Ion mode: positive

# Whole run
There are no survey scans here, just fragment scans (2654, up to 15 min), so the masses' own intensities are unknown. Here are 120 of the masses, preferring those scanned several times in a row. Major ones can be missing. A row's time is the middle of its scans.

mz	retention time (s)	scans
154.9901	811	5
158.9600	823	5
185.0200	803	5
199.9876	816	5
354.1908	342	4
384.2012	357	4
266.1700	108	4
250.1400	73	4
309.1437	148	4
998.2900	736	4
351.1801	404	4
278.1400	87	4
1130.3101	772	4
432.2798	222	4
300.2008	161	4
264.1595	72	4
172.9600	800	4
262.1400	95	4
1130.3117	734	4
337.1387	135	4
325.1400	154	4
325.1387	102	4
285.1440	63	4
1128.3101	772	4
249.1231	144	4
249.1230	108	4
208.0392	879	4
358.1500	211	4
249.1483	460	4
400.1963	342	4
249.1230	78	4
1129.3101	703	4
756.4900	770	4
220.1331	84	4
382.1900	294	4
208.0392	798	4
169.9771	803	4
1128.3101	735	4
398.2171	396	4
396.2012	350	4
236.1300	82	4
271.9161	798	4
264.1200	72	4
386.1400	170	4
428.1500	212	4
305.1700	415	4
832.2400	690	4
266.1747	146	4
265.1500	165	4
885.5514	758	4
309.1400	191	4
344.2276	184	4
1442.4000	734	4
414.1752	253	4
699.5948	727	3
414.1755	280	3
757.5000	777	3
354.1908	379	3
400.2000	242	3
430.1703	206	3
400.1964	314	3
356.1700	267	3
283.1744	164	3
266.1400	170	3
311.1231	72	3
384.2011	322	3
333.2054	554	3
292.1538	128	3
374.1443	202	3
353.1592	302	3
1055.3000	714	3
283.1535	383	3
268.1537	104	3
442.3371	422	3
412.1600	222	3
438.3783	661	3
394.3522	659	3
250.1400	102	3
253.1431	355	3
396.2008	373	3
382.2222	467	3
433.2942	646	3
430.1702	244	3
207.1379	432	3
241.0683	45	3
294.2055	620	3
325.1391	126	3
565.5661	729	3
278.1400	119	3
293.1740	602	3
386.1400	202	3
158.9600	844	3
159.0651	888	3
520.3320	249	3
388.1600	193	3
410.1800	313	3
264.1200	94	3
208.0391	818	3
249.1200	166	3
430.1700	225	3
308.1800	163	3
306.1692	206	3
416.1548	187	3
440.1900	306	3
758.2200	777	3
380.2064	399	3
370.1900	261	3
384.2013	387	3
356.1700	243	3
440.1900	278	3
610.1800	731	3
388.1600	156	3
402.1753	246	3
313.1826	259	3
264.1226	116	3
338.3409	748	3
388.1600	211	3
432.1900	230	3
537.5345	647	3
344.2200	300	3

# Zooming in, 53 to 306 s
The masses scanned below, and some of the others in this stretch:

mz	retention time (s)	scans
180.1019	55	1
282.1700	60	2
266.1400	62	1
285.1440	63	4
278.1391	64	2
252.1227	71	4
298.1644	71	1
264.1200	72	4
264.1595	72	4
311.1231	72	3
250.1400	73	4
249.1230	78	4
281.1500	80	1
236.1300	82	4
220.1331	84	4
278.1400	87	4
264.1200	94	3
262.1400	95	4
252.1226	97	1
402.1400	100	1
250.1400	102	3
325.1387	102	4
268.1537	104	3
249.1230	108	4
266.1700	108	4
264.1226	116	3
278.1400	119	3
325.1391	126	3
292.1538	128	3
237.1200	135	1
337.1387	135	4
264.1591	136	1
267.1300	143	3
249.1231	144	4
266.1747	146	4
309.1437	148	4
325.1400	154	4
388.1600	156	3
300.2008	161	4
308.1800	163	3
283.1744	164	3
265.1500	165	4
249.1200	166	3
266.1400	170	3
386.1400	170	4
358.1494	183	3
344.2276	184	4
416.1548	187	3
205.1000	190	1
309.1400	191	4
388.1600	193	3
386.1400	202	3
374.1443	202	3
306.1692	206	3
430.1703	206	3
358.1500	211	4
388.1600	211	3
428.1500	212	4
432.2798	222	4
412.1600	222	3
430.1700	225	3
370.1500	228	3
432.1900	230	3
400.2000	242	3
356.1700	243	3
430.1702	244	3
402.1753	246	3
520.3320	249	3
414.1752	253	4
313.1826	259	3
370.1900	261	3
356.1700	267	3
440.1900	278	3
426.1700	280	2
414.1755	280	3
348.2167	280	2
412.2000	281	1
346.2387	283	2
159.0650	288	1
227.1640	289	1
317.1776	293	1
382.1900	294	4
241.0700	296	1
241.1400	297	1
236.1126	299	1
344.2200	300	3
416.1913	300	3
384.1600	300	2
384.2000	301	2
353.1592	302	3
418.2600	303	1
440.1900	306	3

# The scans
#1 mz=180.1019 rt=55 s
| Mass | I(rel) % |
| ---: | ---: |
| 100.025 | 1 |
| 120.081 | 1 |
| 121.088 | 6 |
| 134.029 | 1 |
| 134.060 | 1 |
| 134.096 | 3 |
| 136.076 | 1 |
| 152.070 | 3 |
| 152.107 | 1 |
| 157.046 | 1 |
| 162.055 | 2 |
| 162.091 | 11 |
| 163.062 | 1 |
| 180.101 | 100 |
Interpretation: Likely formula C10H13NO2 ([M+H]+, ion C10H14NO2+).
Fragment ions:
- m/z 120.081 C8H10N+ (loss of C2H4O2)
- m/z 134.060 C8H8NO+ (loss of C2H6O)
- m/z 134.096 C9H12N+ (loss of CH2O2)
- m/z 136.076 C8H10NO+ (loss of C2H4O)
- m/z 152.070 C8H10NO2+ (loss of C2H4)
- m/z 152.107 C9H14NO+ (loss of CO)
- m/z 162.091 C10H12NO+ (loss of H2O)
- m/z 180.101 C10H14NO2+ precursor
Possible structures for C10H13NO2 [M+H]+ (probability):
- fusaric acid, CCCCc1ccc(C(=O)O)nc1: 10%
- 3-(5-ethyl-2-pyridinyl)propanoic acid, CCc1ccc(CCC(=O)O)nc1: 4%
- something else: 86%

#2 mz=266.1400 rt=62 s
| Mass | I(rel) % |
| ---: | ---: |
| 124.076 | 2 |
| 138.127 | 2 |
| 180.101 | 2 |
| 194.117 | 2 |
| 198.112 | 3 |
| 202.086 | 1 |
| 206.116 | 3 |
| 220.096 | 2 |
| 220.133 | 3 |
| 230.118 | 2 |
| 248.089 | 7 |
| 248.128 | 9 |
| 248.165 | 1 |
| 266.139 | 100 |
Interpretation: Composition C14H20NO4+; not identified further.
Fragment ions:
- m/z 124.076 C7H10NO+
- m/z 138.127 C9H16N+
- m/z 180.101 C10H14NO2+ (loss of C4H6O2)
- m/z 194.117 C11H16NO2+ (loss of C3H4O2)
- m/z 198.112 C10H16NO3+ (loss of C4H4O)
- m/z 202.086 C12H12NO2+
- m/z 206.116 C12H16NO2+ (loss of C2H4O2)
- m/z 220.096 C12H14NO3+ (loss of C2H6O)
- m/z 220.133 C13H18NO2+ (loss of CH2O2)
- m/z 230.118 C14H16NO2+ (loss of 2 H2O)
- m/z 248.128 C14H18NO3+ (loss of H2O)
- m/z 266.139 C14H20NO4+ precursor

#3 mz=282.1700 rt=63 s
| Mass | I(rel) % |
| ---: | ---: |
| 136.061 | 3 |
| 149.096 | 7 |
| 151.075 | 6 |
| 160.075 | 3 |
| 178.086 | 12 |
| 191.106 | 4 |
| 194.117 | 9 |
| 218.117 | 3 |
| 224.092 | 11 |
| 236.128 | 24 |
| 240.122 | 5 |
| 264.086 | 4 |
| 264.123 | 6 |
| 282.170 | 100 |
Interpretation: Composition C15H24NO4+; not identified further.
Fragment ions:
- m/z 149.096 C10H13O+
- m/z 151.075 C9H11O2+
- m/z 178.086 C10H12NO2+
- m/z 191.106 C12H15O2+ (loss of C3H9NO2)
- m/z 194.117 C11H16NO2+ (loss of C4H8O2)
- m/z 218.117 C13H16NO2+
- m/z 224.092 C11H14NO4+ (loss of C4H10)
- m/z 236.128 C13H18NO3+ (loss of C2H6O)
- m/z 240.122 C12H18NO4+ (loss of C3H6)
- m/z 282.170 C15H24NO4+ precursor

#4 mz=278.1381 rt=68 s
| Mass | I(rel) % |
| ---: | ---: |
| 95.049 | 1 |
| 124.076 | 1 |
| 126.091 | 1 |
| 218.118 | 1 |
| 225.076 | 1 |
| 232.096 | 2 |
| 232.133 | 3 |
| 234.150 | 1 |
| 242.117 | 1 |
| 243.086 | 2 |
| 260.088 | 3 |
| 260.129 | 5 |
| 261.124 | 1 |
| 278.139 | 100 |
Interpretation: Composition C15H20NO4+; not identified further.
Fragment ions:
- m/z 95.049 C6H7O+
- m/z 124.076 C7H10NO+
- m/z 126.091 C7H12NO+
- m/z 218.118 C13H16NO2+ (loss of C2H4O2)
- m/z 232.096 C13H14NO3+ (loss of C2H6O)
- m/z 232.133 C14H18NO2+ (loss of CH2O2)
- m/z 242.117 C15H16NO2+ (loss of 2 H2O)
- m/z 260.129 C15H18NO3+ (loss of H2O)
- m/z 278.139 C15H20NO4+ precursor

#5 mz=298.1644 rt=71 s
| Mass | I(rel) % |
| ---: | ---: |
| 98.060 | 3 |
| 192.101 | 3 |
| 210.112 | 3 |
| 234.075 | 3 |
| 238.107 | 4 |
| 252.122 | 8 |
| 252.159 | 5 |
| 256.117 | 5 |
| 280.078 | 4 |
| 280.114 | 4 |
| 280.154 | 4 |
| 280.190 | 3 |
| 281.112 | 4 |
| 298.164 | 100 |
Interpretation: Composition C15H24NO5+; not identified further.
Fragment ions:
- m/z 98.060 C5H8NO+
- m/z 192.101 C11H14NO2+
- m/z 210.112 C11H16NO3+ (loss of C4H8O2)
- m/z 238.107 C12H16NO4+ (loss of C3H8O)
- m/z 252.122 C13H18NO4+ (loss of C2H6O)
- m/z 252.159 C14H22NO3+ (loss of CH2O2)
- m/z 256.117 C12H18NO5+ (loss of C3H6)
- m/z 280.154 C15H22NO4+ (loss of H2O)
- m/z 298.164 C15H24NO5+ precursor

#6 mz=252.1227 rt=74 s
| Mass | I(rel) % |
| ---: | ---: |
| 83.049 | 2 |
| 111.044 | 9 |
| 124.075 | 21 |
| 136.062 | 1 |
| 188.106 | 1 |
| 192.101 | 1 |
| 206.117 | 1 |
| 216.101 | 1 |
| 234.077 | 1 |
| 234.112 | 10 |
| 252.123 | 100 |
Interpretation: Composition C13H18NO4+; not identified further.
Fragment ions:
- m/z 83.049 C5H7O+
- m/z 111.044 C6H7O2+
- m/z 124.075 C7H10NO+
- m/z 188.106 C12H14NO+ (loss of CH2O2 + H2O)
- m/z 192.101 C11H14NO2+ (loss of C2H4O2)
- m/z 206.117 C12H16NO2+ (loss of CH2O2)
- m/z 216.101 C13H14NO2+ (loss of 2 H2O)
- m/z 234.112 C13H16NO3+ (loss of H2O)
- m/z 252.123 C13H18NO4+ precursor

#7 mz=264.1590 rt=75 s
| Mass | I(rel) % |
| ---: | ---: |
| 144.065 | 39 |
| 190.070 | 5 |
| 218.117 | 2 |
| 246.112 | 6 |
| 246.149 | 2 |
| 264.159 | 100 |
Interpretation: Composition C15H22NO3+; not identified further.
Fragment ions:
- m/z 144.065 C6H10NO3+
- m/z 218.117 C13H16NO2+ (loss of C2H6O)
- m/z 246.149 C15H20NO2+ (loss of H2O)
- m/z 264.159 C15H22NO3+ precursor

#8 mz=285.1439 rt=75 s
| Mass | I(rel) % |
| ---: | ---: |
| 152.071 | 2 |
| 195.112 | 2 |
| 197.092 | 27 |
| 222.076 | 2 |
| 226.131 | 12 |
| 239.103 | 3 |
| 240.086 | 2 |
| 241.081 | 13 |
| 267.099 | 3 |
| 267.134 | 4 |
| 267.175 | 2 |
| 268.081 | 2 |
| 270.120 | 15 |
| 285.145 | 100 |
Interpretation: C13H20N2O5, seen as [M+H]+; assigned to Palythene, CC=CNC1=C(OC)C(=NCC(=O)O)CC(O)(CO)C1.
Fragment ions:
- m/z 152.071 C8H10NO2+
- m/z 195.112 C10H15N2O2+ (loss of C3H6O3)
- m/z 197.092 C9H13N2O3+ (loss of C4H8O2)
- m/z 222.076 C11H12NO4+
- m/z 226.131 C11H18N2O3+•
- m/z 239.103 C11H15N2O4+ (loss of C2H6O)
- m/z 240.086 C11H14NO5+ (loss of C2H7N)
- m/z 241.081 C10H13N2O5+ (loss of C3H8)
- m/z 267.134 C13H19N2O4+ (loss of H2O)
- m/z 270.120 C12H18N2O5+•
- m/z 285.145 C13H21N2O5+ precursor
Possible structures for C13H20N2O5 [M+H]+ (probability):
- Palythene, CC=CNC1=C(OC)C(=NCC(=O)O)CC(O)(CO)C1: 94%
- something else: 6%

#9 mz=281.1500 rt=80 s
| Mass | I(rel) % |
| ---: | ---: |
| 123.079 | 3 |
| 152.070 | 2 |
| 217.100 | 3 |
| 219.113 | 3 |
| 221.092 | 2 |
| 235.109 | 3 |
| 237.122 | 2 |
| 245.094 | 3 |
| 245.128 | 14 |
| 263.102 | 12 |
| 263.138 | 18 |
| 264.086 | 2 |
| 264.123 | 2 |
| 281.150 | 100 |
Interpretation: Composition C14H21N2O4+; not identified further.
Fragment ions:
- m/z 152.070 C8H10NO2+
- m/z 219.113 C12H15N2O2+ (loss of C2H6O2)
- m/z 221.092 C11H13N2O3+ (loss of C3H8O)
- m/z 237.122 C12H17N2O3+ (loss of C2H4O)
- m/z 245.128 C14H17N2O2+ (loss of 2 H2O)
- m/z 263.138 C14H19N2O3+ (loss of H2O)
- m/z 264.123 C14H18NO4+ (loss of NH3)
- m/z 281.150 C14H21N2O4+ precursor

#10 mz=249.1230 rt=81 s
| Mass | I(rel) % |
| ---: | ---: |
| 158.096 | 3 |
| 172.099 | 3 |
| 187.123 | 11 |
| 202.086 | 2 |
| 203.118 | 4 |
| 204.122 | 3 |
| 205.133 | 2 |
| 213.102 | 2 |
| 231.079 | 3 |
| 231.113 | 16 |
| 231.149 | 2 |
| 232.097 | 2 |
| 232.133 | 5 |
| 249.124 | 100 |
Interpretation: Composition C13H17N2O3+; not identified further.
Fragment ions:
- m/z 158.096 C11H12N+ (loss of C2H5NO3)
- m/z 172.099 C11H12N2+•
- m/z 187.123 C12H15N2+ (loss of CH2O3)
- m/z 202.086 C12H12NO2+ (loss of CH5NO)
- m/z 203.118 C12H15N2O+ (loss of CH2O2)
- m/z 205.133 C12H17N2O+ (loss of CO2)
- m/z 213.102 C13H13N2O+ (loss of 2 H2O)
- m/z 231.113 C13H15N2O2+ (loss of H2O)
- m/z 232.097 C13H14NO3+ (loss of NH3)
- m/z 249.124 C13H17N2O3+ precursor

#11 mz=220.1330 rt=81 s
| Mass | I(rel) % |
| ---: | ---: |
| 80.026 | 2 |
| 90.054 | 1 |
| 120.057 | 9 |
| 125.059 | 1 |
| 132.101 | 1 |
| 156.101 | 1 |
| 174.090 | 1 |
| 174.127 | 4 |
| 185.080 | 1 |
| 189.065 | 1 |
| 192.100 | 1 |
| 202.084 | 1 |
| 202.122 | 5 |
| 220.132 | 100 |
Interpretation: Composition C13H18NO2+; not identified further.
Fragment ions:
- m/z 80.026 C5H4O+•
- m/z 90.054 C3H8NO2+
- m/z 120.057 C8H8O+•
- m/z 125.059 C7H9O2+ (loss of C6H9N)
- m/z 132.101 C6H14NO2+ (loss of C7H4)
- m/z 156.101 C8H14NO2+ (loss of C5H4)
- m/z 174.127 C12H16N+ (loss of CH2O2)
- m/z 202.122 C13H16NO+ (loss of H2O)
- m/z 220.132 C13H18NO2+ precursor

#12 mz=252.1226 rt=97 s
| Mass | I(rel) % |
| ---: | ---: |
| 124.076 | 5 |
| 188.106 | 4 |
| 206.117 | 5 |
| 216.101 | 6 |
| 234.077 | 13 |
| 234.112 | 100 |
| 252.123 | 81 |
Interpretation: Likely formula C13H17NO4 ([M+H]+, ion C13H18NO4+).
Fragment ions:
- m/z 124.076 C7H10NO+
- m/z 188.106 C12H14NO+ (loss of CH2O2 + H2O)
- m/z 206.117 C12H16NO2+ (loss of CH2O2)
- m/z 216.101 C13H14NO2+ (loss of 2 H2O)
- m/z 234.112 C13H16NO3+ (loss of H2O)
- m/z 252.123 C13H18NO4+ precursor

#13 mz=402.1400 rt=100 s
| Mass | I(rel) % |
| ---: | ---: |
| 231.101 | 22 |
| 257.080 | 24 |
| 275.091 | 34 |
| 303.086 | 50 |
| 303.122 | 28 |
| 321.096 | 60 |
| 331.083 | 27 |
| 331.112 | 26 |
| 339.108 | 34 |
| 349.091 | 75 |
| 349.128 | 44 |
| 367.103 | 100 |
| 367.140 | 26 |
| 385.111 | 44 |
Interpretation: Likely formula C17H20O10 ([M+NH4]+, ion C17H24NO10+).
Fragment ions:
- m/z 231.101 C14H15O3+
- m/z 257.080 C15H13O4+
- m/z 275.091 C15H15O5+
- m/z 303.086 C16H15O6+
- m/z 321.096 C16H17O7+
- m/z 339.108 C16H19O8+ (loss of CH5NO2)
- m/z 349.091 C17H17O8+ (loss of 2 H2O + NH3)
- m/z 367.103 C17H19O9+ (loss of H2O + NH3)
- m/z 385.111 C17H21O10+ (loss of NH3)

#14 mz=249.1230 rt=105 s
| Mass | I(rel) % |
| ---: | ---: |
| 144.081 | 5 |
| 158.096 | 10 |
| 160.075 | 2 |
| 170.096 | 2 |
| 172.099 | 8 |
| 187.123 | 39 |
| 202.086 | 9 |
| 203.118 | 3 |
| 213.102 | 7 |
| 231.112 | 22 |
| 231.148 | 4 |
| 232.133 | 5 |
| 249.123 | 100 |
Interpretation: Composition C13H17N2O3+; not identified further.
Fragment ions:
- m/z 144.081 C10H10N+
- m/z 158.096 C11H12N+ (loss of C2H5NO3)
- m/z 160.075 C10H10NO+ (loss of C3H7NO2)
- m/z 170.096 C12H12N+ (loss of CH5NO3)
- m/z 172.099 C11H12N2+•
- m/z 187.123 C12H15N2+ (loss of CH2O3)
- m/z 202.086 C12H12NO2+ (loss of CH5NO)
- m/z 203.118 C12H15N2O+ (loss of CH2O2)
- m/z 213.102 C13H13N2O+ (loss of 2 H2O)
- m/z 231.112 C13H15N2O2+ (loss of H2O)
- m/z 249.123 C13H17N2O3+ precursor

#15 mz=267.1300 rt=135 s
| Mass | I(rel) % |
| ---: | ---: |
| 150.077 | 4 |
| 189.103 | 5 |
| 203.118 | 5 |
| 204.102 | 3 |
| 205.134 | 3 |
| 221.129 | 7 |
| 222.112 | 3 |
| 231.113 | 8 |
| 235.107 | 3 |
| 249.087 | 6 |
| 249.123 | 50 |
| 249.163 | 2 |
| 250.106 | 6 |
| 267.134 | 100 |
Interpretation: Probably not a sample metabolite as such: calcium adduct ion, CaC10H27O3S+.

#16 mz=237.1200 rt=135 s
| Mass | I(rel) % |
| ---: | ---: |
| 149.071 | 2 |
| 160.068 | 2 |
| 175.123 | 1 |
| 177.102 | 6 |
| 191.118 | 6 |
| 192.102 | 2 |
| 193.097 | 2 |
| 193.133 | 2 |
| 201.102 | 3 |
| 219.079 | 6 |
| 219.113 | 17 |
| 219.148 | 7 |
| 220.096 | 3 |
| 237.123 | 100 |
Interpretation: Formula: undetermined. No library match.

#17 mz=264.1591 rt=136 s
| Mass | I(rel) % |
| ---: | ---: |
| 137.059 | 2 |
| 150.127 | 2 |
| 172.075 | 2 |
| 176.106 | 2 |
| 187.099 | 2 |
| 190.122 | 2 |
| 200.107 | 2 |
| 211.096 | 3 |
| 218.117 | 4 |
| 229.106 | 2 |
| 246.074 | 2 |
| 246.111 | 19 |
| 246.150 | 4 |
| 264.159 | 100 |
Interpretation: Likely formula C15H21NO3 ([M+H]+, ion C15H22NO3+).

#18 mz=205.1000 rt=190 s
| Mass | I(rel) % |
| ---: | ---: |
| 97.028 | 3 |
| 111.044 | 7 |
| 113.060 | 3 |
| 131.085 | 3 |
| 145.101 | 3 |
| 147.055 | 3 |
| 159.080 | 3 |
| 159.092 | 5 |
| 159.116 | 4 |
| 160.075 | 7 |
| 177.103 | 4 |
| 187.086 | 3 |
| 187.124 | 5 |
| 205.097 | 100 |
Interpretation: Low-mass fragments fit 131.085 C10H11+, 113.060 C6H9O2+. Formula: undetermined. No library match.

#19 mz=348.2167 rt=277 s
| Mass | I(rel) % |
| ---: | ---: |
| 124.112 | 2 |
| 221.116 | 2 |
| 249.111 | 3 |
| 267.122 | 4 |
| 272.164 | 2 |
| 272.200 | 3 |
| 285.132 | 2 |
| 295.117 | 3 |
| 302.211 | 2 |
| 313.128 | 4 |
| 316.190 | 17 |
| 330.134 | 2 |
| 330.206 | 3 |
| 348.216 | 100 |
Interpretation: Composition C20H30NO4+; not identified further.
Fragment ions:
- m/z 124.112 C8H14N+
- m/z 221.116 C13H17O3+
- m/z 249.111 C14H17O4+ (loss of C6H13N)
- m/z 272.164 C17H22NO2+ (loss of C3H8O2)
- m/z 272.200 C18H26NO+ (loss of C2H4O3)
- m/z 302.211 C19H28NO2+ (loss of CH2O2)
- m/z 316.190 C19H26NO3+ (loss of CH4O)
- m/z 330.206 C20H28NO3+ (loss of H2O)
- m/z 348.216 C20H30NO4+ precursor

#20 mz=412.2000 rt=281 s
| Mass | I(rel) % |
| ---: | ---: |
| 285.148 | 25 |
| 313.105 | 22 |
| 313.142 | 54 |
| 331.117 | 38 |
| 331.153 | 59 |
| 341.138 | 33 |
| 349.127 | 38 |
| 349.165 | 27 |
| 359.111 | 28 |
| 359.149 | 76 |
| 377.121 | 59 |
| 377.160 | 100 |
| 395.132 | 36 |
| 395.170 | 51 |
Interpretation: Formula: undetermined. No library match.

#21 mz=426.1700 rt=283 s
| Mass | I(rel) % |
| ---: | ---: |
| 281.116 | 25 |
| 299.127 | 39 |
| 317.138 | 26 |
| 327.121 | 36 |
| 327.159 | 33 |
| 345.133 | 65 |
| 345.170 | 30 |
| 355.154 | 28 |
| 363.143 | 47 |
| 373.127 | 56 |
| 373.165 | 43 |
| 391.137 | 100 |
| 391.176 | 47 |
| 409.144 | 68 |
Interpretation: Losses from the precursor: NH3 to 409.144. Formula: undetermined. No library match.

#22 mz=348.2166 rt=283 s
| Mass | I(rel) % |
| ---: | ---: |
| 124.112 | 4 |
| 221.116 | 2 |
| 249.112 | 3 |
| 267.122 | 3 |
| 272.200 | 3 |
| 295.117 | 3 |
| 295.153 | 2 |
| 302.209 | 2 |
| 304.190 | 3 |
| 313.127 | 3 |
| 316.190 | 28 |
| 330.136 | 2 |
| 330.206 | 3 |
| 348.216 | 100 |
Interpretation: Likely formula C20H29NO4 ([M+H]+, ion C20H30NO4+).
Fragment ions:
- m/z 124.112 C8H14N+
- m/z 221.116 C13H17O3+
- m/z 249.112 C14H17O4+ (loss of C6H13N)
- m/z 272.200 C18H26NO+ (loss of C2H4O3)
- m/z 304.190 C18H26NO3+ (loss of C2H4O)
- m/z 316.190 C19H26NO3+ (loss of CH4O)
- m/z 330.206 C20H28NO3+ (loss of H2O)
- m/z 348.216 C20H30NO4+ precursor

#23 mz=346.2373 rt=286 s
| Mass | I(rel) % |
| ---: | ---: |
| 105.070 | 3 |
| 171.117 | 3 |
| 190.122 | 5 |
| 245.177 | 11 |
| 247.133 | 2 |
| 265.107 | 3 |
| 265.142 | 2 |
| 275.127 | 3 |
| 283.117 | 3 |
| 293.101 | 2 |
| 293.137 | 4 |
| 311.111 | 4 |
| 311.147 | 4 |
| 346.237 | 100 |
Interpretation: Best ion formula, uncertain: C21H32NO3+. A better scan would help confirm this.
Fragment ions:
- m/z 105.070 C8H9+
- m/z 171.117 C13H15+
- m/z 190.122 C12H16NO+
- m/z 245.177 C16H23NO+•
- m/z 247.133 C15H19O3+ (loss of C6H13N)
- m/z 346.237 C21H32NO3+ precursor

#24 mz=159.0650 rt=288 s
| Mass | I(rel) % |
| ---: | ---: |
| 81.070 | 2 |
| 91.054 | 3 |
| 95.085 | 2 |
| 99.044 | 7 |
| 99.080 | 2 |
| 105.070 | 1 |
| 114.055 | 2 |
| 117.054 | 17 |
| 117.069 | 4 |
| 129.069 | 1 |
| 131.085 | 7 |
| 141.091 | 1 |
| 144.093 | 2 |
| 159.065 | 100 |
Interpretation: Likely formula C7H10O4 ([M+H]+, ion C7H11O4+).
Fragment ions:
- m/z 81.070 C6H9+ (loss of CH2O4)
- m/z 99.044 C5H7O2+ (loss of C2H4O2)
- m/z 117.054 C5H9O3+ (loss of C2H2O)
- m/z 159.065 C7H11O4+ precursor

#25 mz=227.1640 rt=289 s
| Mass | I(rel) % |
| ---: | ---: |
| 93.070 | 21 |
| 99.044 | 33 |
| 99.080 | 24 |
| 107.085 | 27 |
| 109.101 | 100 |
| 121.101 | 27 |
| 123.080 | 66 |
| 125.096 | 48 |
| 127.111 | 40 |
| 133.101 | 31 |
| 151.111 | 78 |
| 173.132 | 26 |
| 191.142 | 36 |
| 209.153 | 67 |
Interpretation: Likely formula C13H22O3 ([M+H]+, ion C13H23O3+).
Fragment ions:
- m/z 93.070 C7H9+
- m/z 99.044 C5H7O2+
- m/z 99.080 C6H11O+
- m/z 107.085 C8H11+
- m/z 109.101 C8H13+
- m/z 123.080 C8H11O+
- m/z 125.096 C8H13O+
- m/z 127.111 C8H15O+
- m/z 151.111 C10H15O+ (loss of C3H8O2)
- m/z 173.132 C13H17+ (loss of 3 H2O)
- m/z 191.142 C13H19O+ (loss of 2 H2O)
- m/z 209.153 C13H21O2+ (loss of H2O)
Possible structures for C13H22O3 [M+H]+ (probability):
- 6,6-dimethyl-2,5,10-undecanetrione, CC(=O)CCCC(C)(C)C(=O)CCC(C)=O: 19%
- something else: 81%

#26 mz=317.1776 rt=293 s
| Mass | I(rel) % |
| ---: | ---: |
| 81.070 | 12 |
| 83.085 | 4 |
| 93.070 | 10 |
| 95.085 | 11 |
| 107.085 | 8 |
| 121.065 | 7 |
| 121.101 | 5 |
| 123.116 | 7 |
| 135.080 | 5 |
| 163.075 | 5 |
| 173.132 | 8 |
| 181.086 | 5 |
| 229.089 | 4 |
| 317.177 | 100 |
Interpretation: Candidate ion formulas, none certain: C16H29O4S+, score 0.66. If right, neutral C16H28O4S, [M+H]+. Under C16H29O4S+: assigned product ions: 229.089 C11H17O3S+, 181.086 C10H13O3+, 173.132 C13H17+, 163.075 C10H11O2+, 135.080 C9H11O+, 123.116 C9H15+, 121.065 C8H9O+, 107.085 C8H11+, 95.085 C7H11+, 93.070 C7H9+, 83.085 C6H11+, 81.070 C6H9+. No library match.

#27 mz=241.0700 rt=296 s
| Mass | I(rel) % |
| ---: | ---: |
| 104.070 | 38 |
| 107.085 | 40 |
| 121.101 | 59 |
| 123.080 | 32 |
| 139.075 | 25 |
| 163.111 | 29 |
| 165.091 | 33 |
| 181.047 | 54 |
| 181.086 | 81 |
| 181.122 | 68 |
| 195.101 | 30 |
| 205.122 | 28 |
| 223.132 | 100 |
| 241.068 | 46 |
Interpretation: Best ion formula, uncertain: C11H13O6+. The call may need more than this one scan.

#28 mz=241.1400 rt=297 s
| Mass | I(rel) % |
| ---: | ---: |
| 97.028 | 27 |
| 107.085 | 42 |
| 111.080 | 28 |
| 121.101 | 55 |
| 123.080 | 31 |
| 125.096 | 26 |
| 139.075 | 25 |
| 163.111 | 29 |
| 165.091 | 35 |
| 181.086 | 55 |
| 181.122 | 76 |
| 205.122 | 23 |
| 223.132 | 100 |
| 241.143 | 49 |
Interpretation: Formula: undetermined. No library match.

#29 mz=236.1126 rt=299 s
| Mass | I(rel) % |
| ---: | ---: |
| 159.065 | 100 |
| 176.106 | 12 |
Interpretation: [M+NH4]+ of C9H14O6, probably triacetin, CC(=O)OCC(COC(C)=O)OC(C)=O.
Fragment ions:
- m/z 159.065 C7H11O4+ (loss of C2H7NO2)
Possible structures for C9H14O6 [M+NH4]+ (probability):
- triacetin, CC(=O)OCC(COC(C)=O)OC(C)=O: 80%
- 1,1-diacetyloxypropan-2-yl acetate, CC(=O)OC(C)C(OC(C)=O)OC(C)=O: 4%
- something else: 16%

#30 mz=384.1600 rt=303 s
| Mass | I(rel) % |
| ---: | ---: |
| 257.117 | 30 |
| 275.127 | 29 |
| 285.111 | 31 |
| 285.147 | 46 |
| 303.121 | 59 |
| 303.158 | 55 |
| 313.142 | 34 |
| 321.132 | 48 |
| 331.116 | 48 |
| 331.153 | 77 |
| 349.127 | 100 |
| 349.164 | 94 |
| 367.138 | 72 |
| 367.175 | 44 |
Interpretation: Probably not a sample metabolite as such: calcium adduct ion, CaC13H32N2O6S+.

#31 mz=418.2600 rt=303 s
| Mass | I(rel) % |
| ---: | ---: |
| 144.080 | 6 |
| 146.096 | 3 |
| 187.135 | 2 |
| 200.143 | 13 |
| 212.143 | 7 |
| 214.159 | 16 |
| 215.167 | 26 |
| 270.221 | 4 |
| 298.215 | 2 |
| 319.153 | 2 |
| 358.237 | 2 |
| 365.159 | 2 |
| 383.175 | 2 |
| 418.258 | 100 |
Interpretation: Likely formula C24H35NO5 ([M+H]+, ion C24H36NO5+).
Fragment ions:
- m/z 144.080 C10H10N+
- m/z 146.096 C10H12N+
- m/z 200.143 C14H18N+
- m/z 212.143 C15H18N+
- m/z 214.159 C15H20N+
- m/z 215.167 C15H21N+•
- m/z 270.221 C19H28N+
- m/z 298.215 C20H28NO+
- m/z 319.153 C18H23O5+ (loss of C6H13N)
- m/z 358.237 C22H32NO3+ (loss of C2H4O2)
- m/z 418.258 C24H36NO5+ precursor

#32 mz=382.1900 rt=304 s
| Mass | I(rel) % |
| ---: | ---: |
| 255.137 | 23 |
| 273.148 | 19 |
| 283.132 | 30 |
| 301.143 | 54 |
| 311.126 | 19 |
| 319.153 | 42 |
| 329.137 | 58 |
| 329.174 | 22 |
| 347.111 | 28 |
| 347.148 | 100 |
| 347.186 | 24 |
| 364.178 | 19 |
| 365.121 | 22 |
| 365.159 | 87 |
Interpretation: Reads as metal adduct ion.

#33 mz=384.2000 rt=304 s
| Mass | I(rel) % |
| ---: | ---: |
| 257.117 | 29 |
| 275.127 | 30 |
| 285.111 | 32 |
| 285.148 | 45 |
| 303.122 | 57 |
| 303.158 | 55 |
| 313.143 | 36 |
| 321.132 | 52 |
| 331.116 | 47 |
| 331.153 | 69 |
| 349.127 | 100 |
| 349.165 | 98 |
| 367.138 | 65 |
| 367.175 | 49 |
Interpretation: Likely formula C19H26O7 ([M+NH4]+, ion C19H30NO7+).
Fragment ions:
- m/z 257.117 C16H17O3+
- m/z 275.127 C16H19O4+
- m/z 285.111 C17H17O4+
- m/z 285.148 C18H21O3+
- m/z 303.122 C17H19O5+
- m/z 303.158 C18H23O4+
- m/z 313.143 C19H21O4+
- m/z 321.132 C17H21O6+
- m/z 331.153 C19H23O5+ (loss of 2 H2O + NH3)
- m/z 349.165 C19H25O6+ (loss of H2O + NH3)
- m/z 367.175 C19H27O7+ (loss of NH3)

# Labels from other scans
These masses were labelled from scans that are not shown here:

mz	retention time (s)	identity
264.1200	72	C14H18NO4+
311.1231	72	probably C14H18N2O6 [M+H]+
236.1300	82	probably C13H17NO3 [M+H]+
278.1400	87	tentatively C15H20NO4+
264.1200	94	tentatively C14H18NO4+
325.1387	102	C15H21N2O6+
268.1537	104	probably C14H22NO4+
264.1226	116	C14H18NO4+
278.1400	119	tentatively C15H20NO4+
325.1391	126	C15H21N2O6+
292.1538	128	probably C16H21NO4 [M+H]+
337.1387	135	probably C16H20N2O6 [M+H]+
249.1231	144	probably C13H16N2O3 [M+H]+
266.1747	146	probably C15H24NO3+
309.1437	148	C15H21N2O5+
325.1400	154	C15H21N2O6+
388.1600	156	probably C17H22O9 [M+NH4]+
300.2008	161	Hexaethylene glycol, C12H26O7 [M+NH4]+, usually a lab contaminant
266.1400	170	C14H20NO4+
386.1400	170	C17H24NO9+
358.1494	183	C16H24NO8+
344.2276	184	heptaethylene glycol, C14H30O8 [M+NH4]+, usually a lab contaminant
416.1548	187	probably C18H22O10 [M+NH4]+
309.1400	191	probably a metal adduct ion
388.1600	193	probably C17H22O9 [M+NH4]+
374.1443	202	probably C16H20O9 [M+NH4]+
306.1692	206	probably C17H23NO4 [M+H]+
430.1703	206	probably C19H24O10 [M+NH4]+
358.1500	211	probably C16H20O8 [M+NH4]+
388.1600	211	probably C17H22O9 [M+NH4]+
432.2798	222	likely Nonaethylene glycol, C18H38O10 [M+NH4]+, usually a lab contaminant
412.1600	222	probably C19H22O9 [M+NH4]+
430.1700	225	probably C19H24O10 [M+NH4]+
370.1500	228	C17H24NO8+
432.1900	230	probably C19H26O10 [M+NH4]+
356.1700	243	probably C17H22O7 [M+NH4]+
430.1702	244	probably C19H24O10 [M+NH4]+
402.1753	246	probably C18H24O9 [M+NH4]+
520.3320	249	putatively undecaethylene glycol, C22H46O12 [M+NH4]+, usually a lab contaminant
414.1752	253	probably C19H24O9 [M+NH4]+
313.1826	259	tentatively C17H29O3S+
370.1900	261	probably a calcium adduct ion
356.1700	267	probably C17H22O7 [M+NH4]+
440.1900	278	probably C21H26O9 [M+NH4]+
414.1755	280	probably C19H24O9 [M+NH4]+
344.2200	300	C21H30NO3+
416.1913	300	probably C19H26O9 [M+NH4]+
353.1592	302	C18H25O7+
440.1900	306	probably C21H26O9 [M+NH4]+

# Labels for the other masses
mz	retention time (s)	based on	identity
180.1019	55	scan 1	probably C10H13NO2 [M+H]+
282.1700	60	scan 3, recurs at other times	C15H24NO4+ (perhaps background, or a peak's tail)
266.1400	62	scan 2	C14H20NO4+
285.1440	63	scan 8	Palythene, C13H20N2O5 [M+H]+
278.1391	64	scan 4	C15H20NO4+
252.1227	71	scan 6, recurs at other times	C13H18NO4+ (perhaps background, or a peak's tail)
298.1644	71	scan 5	C15H24NO5+
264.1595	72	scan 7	C15H22NO3+
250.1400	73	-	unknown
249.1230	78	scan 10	C13H17N2O3+
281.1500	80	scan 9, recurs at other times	C14H21N2O4+ (perhaps background, or a peak's tail)
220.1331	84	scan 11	C13H18NO2+
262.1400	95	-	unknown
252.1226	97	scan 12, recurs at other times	probably C13H17NO4 [M+H]+ (perhaps background, or a peak's tail)
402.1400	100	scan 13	probably C17H20O10 [M+NH4]+
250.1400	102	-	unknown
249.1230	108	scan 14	C13H17N2O3+
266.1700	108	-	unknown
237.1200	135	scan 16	unknown
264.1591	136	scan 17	probably C15H21NO3 [M+H]+
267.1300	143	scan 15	probably a calcium adduct ion
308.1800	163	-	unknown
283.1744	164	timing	probably [M+H]+ of the molecule that gives 300.2008 (Hexaethylene glycol), usually a lab contaminant
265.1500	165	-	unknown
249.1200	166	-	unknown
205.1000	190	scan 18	unknown
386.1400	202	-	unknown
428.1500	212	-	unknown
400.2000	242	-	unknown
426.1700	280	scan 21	unknown
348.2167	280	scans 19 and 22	probably C20H29NO4 [M+H]+
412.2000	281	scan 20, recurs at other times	unknown (perhaps background, or a peak's tail)
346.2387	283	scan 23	tentatively C21H32NO3+
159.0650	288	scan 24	probably C7H10O4 [M+H]+
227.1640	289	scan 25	probably C13H22O3 [M+H]+
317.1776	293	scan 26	unknown
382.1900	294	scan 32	probably a metal adduct ion
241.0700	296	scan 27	tentatively C11H13O6+
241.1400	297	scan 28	unknown
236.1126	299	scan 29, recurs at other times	likely triacetin, C9H14O6 [M+NH4]+ (perhaps background, or a peak's tail)
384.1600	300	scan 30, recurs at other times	probably a calcium adduct ion (perhaps background, or a peak's tail)
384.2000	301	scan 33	probably C19H26O7 [M+NH4]+
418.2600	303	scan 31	probably C24H35NO5 [M+H]+

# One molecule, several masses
- At 161 s, 2 masses probably come from one molecule, Hexaethylene glycol (C12H26O7), usually a lab contaminant: 300.2008 [M+NH4]+ and 283.1744 [M+H]+.